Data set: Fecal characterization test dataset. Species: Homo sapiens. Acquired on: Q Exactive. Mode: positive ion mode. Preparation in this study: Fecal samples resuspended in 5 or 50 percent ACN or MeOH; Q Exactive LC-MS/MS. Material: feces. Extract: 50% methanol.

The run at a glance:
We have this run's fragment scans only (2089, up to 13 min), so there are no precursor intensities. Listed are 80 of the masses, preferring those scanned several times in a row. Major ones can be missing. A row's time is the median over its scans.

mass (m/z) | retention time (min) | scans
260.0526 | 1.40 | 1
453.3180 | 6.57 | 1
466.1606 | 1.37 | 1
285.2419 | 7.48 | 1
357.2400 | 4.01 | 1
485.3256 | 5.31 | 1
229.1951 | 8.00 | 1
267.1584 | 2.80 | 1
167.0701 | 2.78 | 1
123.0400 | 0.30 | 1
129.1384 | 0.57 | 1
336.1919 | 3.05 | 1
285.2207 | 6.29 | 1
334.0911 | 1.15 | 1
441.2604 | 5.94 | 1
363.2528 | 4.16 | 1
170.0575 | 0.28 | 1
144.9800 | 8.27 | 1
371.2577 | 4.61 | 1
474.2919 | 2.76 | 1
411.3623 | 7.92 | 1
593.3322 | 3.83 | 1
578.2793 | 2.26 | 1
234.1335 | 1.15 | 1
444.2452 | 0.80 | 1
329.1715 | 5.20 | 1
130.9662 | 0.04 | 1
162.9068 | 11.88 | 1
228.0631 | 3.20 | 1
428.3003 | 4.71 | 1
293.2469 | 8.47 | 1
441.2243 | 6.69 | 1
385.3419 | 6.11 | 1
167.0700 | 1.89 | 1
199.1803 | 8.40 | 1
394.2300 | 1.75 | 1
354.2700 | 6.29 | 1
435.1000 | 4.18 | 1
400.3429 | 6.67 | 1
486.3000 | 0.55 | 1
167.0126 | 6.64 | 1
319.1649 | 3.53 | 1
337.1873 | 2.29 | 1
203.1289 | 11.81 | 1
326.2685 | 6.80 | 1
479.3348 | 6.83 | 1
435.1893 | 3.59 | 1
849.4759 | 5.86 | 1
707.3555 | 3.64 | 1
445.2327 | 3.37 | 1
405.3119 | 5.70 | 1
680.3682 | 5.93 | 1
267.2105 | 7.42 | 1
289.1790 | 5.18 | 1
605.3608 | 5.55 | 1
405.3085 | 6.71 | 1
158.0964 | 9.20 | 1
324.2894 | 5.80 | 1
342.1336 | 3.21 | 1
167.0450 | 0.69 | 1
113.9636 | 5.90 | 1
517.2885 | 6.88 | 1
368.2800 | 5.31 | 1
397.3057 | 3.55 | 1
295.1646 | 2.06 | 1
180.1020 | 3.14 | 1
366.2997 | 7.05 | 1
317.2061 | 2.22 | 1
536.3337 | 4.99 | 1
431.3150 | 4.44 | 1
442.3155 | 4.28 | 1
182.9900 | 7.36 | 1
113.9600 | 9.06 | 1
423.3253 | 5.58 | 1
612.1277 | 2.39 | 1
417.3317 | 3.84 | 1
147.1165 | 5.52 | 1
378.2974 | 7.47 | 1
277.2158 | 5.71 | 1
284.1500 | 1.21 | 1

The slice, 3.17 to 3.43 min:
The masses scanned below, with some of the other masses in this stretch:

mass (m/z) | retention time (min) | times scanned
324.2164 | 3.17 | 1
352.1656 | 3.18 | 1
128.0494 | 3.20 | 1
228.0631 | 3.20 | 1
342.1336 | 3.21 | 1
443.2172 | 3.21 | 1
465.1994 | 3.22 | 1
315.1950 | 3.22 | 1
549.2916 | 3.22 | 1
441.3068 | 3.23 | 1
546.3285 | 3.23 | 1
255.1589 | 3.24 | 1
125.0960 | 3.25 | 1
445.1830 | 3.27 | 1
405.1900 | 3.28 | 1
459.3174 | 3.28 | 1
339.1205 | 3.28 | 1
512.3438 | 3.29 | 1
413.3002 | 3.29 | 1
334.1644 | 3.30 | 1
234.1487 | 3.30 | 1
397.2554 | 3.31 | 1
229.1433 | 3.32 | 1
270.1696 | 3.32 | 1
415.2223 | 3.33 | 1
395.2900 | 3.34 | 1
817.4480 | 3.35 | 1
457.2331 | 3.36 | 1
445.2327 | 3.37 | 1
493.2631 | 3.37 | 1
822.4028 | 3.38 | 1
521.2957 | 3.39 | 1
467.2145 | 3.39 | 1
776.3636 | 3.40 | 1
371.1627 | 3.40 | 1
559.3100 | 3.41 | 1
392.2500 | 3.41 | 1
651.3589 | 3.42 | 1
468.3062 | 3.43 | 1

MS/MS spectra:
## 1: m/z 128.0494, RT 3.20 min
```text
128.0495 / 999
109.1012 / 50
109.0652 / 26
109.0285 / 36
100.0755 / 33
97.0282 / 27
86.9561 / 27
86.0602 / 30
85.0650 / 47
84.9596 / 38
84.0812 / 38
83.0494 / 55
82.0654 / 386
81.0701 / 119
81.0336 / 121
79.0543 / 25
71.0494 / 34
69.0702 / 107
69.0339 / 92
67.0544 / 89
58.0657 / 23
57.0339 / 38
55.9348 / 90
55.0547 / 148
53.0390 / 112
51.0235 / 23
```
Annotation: Tentative composition C9H6N+. This ion alone may not settle the call.

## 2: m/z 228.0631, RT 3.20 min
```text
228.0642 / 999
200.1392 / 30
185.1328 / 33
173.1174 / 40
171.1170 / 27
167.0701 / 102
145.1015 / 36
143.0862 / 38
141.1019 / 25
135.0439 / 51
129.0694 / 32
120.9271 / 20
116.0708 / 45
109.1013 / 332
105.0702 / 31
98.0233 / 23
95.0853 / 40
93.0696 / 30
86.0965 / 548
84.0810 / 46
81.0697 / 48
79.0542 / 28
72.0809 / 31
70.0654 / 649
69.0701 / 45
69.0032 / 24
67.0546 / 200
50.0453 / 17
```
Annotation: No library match. Formula: undetermined. Small ions: 86.0965 C5H12N+, 84.0810 C5H10N+, 81.0697 C6H9+, 70.0654 C4H8N+, 67.0546 C5H7+.

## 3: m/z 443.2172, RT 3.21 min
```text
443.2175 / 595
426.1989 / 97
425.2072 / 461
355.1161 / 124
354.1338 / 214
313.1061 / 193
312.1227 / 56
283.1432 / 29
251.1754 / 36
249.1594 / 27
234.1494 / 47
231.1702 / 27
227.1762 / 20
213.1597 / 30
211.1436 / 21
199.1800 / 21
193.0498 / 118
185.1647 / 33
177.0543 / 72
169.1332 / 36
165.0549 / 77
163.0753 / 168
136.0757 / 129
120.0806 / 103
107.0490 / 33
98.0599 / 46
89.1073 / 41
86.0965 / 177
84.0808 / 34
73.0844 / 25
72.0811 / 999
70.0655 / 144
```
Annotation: Assigned ions: 425.2072 C24H29N2O5+, 354.1338 C20H20NO5+, 313.1061 C18H17O5+, 163.0753 C10H11O2+, 86.0965 C5H12N+, 72.0811 C4H10N+. Composition C24H31N2O6+; not identified further.

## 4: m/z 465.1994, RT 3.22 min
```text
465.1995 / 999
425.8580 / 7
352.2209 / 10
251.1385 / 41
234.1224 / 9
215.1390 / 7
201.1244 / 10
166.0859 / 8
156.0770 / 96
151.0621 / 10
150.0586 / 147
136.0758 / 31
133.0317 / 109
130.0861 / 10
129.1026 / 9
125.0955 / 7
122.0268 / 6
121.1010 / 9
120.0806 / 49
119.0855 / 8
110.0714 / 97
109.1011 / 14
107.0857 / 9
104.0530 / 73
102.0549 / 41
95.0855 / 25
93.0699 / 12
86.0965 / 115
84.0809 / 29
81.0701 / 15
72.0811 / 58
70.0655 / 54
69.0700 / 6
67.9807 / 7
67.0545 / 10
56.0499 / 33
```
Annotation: Composition C24H30N2NaO6+; not identified further. This ion alone may not settle the call.

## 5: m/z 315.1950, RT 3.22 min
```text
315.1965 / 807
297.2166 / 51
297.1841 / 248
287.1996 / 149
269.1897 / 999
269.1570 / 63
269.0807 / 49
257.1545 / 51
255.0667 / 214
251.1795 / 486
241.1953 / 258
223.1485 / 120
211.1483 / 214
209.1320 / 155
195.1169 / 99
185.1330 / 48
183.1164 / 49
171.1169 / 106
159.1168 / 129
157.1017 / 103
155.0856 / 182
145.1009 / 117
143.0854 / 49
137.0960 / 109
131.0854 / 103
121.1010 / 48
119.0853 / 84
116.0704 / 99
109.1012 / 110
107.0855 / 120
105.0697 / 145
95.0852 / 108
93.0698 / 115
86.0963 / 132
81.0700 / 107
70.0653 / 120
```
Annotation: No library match. Formula: undetermined. Precursor loses H2O to 297.1841, CH2O2 to 269.1897, CH2O2 + H2O to 251.1795, C2H2O3 to 241.1953. Small ions: 159.1168 C12H15+, 155.0856 C12H11+, 107.0855 C8H11+, 105.0697 C8H9+, 86.0963 C5H12N+.

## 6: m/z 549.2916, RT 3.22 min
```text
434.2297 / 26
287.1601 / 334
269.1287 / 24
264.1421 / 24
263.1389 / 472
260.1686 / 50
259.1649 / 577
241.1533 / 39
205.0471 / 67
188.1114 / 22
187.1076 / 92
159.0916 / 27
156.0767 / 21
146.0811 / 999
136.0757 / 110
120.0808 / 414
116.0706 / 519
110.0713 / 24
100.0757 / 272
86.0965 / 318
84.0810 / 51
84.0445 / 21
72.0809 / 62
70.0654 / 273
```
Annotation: Assigned ions: 287.1601 C13H23N2O5+, 263.1389 C14H19N2O3+, 259.1649 C12H23N2O4+, 146.0811 C6H12NO3+, 120.0808 C8H10N+, 116.0706 C5H10NO2+. Tentative composition C27H41N4O8+.

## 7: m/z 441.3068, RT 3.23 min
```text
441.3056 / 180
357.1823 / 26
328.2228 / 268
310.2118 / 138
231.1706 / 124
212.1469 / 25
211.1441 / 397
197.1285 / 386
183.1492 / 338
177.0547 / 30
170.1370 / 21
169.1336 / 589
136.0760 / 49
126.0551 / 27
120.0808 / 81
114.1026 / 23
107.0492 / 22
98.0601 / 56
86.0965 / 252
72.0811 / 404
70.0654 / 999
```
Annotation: Ion C22H41N4O5+, likely [M+H]+ of C22H40N4O5; structure open.

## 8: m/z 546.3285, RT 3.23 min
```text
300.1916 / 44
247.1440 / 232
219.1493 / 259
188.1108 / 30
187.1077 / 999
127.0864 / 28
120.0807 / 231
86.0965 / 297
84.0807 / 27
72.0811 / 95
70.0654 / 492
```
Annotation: Fragment formulas: 247.1440 C14H19N2O2+, 219.1493 C13H19N2O+, 187.1077 C8H15N2O3+, 120.0807 C8H10N+, 86.0965 C5H12N+, 70.0654 C4H8N+. Ion C28H44N5O6+, likely [M+H]+ of C28H43N5O6; structure open.

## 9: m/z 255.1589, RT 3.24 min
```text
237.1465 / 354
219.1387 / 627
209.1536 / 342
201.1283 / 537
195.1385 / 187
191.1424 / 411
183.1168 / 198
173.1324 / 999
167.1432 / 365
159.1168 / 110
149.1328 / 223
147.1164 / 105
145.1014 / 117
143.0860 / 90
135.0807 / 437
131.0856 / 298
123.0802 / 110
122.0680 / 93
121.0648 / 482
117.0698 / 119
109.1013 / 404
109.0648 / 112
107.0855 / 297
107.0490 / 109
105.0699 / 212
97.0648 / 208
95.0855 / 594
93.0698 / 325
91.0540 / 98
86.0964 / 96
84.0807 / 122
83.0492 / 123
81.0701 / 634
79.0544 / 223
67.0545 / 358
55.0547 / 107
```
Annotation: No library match. Formula: undetermined. Precursor loses 2 H2O to 219.1387, 3 H2O to 201.1283, CH2O2 + H2O to 191.1424, C6H10O4 to 109.1013. Small ions: 135.0807 C9H11O+, 121.0648 C8H9O+, 109.1013 C8H13+, 95.0855 C7H11+, 81.0701 C6H9+.

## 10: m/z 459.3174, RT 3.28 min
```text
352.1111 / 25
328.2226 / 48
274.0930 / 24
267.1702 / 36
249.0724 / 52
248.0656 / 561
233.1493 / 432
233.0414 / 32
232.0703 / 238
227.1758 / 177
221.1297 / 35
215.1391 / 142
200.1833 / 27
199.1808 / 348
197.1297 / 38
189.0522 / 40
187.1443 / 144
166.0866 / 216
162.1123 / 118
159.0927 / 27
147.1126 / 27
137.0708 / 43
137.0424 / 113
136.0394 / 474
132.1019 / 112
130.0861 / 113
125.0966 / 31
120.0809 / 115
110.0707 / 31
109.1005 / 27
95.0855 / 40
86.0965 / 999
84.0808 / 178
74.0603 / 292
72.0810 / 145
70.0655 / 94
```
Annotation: Assigned ions: 233.1493 C10H21N2O4+, 199.1808 C11H23N2O+, 136.0394 C7H6NO2+, 86.0965 C5H12N+. Ion C22H43N4O6+, likely [M+H]+ of C22H42N4O6; structure open.

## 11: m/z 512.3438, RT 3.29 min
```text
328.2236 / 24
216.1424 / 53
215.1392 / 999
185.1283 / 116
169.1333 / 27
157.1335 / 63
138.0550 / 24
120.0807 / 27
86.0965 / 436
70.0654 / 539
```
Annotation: Assigned ions: 215.1392 C10H19N2O3+, 70.0654 C4H8N+. Composition C25H46N5O6+; not identified further. Likely class: Polypeptides.

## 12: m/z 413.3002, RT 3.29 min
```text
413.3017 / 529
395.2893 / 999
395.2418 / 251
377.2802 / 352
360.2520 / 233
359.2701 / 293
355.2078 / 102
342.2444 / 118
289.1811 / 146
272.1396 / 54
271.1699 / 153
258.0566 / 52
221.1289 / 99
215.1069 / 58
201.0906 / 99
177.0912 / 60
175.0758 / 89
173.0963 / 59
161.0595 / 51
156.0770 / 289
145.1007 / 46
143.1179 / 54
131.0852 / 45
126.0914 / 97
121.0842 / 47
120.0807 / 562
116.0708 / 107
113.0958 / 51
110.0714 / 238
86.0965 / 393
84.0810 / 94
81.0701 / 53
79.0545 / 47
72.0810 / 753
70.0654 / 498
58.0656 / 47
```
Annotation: Peaks explained: 395.2893 C22H39N2O4+, 120.0807 C8H10N+, 72.0810 C4H10N+, 70.0654 C4H8N+. Ion C22H41N2O5+, likely [M+H]+ of C22H40N2O5; structure open.
Ranked candidates for C22H40N2O5 [M+H]+: 9% CCCCCC(O)C=CC1OC(O)CC(O)C1CC=CCC(=O)NCCCCN (in silico) | 5% CCCCCC(O)C=CC1C(O)CC(O)C1CC(=O)CCC(=O)NCCCCN (in silico) | 86% other

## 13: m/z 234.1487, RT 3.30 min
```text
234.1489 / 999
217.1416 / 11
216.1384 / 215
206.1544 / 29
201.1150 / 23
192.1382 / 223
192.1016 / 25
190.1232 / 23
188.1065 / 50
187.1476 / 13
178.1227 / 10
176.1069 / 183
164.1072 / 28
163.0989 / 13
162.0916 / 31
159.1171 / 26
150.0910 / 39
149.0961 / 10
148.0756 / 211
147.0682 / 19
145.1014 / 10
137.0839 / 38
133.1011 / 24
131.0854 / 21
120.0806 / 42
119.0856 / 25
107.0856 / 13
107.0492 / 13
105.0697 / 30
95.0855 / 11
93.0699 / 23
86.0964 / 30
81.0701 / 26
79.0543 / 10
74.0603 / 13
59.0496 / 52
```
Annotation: Composition C14H20NO2+; not identified further. A better scan would help confirm this.

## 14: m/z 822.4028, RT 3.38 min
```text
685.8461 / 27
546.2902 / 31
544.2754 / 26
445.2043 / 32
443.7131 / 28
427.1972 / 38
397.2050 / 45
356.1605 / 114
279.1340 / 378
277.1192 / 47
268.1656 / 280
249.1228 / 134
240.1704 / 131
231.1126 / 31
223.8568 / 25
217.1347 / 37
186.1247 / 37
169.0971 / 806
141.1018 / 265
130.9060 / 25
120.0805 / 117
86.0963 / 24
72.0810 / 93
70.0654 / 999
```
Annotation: Peaks explained: 279.1340 C14H19N2O4+, 169.0971 C8H13N2O2+, 70.0654 C4H8N+. Ion C41H56N7O11+, likely [M+H]+ of C41H55N7O11; structure open. Likely class: Carboxylic acids and derivatives.

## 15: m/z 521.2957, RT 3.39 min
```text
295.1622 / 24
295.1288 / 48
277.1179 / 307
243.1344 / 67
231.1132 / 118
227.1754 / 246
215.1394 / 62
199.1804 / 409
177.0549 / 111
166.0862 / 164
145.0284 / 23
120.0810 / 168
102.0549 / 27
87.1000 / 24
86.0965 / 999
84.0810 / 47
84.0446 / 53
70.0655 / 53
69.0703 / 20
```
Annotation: Ion C26H41N4O7+, likely [M+H]+ of C26H40N4O7; structure open.
Ranked candidates for C26H40N4O7 [M+H]+: 11% CCC(C)C(N)C(=O)NC(C(=O)NC(CCC(=O)O)C(=O)NC(Cc1ccccc1)C(=O)O)C(C)CC (in silico) | 4% CCC(C)C(N)C(=O)NC(CC(C)C)C(=O)NC(CCC(=O)O)C(=O)NC(Cc1ccccc1)C(=O)O (in silico) | 4% CCC(C)C(NC(=O)C(N)CC(C)C)C(=O)NC(CCC(=O)O)C(=O)NC(Cc1ccccc1)C(=O)O (in silico) | 81% other

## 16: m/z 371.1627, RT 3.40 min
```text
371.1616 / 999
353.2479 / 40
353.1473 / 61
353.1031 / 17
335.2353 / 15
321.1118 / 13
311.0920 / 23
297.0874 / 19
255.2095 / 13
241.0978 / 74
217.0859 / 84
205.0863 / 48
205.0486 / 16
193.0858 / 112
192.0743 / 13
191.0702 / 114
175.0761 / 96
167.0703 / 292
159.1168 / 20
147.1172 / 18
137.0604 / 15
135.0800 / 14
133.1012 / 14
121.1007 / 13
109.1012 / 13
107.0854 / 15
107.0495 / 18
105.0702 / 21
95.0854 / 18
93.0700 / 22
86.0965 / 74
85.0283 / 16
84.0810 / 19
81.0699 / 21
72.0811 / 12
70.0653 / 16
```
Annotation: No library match. Ranked ion formulas (unconfirmed): C17H27N2O5S+ 0.12. Small ions: 159.1168 C12H15+, 105.0702 C8H9+, 93.0700 C7H9+, 86.0965 C5H12N+, 81.0699 C6H9+.

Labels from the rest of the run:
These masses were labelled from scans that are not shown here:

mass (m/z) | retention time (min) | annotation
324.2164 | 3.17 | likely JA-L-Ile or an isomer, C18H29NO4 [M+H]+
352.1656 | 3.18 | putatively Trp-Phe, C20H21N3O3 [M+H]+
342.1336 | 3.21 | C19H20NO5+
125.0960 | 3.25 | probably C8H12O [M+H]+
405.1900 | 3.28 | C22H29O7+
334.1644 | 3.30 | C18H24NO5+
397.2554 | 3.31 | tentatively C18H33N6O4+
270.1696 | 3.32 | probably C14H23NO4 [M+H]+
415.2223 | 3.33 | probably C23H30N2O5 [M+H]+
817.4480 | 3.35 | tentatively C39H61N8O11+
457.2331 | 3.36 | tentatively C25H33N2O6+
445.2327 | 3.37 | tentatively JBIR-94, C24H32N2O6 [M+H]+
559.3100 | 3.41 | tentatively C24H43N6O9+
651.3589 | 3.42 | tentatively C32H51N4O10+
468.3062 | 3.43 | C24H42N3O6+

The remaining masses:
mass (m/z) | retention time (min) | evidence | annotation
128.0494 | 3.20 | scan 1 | tentatively C9H6N+
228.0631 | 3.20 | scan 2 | not assigned
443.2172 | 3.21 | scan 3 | C24H31N2O6+
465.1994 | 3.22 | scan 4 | probably C24H30N2NaO6+
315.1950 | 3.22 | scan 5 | not assigned
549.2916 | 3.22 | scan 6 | tentatively C27H41N4O8+
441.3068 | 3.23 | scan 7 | probably C22H40N4O5 [M+H]+
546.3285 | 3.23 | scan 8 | probably C28H43N5O6 [M+H]+
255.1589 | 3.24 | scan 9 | not assigned
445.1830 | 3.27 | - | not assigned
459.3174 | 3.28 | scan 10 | probably C22H42N4O6 [M+H]+
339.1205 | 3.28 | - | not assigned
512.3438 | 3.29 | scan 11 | C25H46N5O6+
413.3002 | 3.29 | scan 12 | probably C22H40N2O5 [M+H]+
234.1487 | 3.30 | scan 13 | probably C14H20NO2+
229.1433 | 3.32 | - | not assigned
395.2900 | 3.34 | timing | probably [M+H-H2O]+ of the molecule that gives 413.3002 (C22H40N2O5)
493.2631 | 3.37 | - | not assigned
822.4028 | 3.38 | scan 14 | probably C41H55N7O11 [M+H]+
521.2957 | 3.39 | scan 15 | probably C26H40N4O7 [M+H]+
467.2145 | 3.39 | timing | probably [M+Na]+ of the molecule that gives 445.2327 (tentatively JBIR-94)
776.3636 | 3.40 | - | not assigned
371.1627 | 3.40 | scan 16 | not assigned
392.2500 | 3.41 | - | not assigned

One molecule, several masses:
- At 3.29 min, 2 masses probably come from one molecule, C22H40N2O5: 413.3002 [M+H]+ and 395.2900 [M+H-H2O]+.
- At 3.37 min, 2 masses probably come from one molecule, tentatively JBIR-94 (C24H32N2O6): 445.2327 [M+H]+ and 467.2145 [M+Na]+.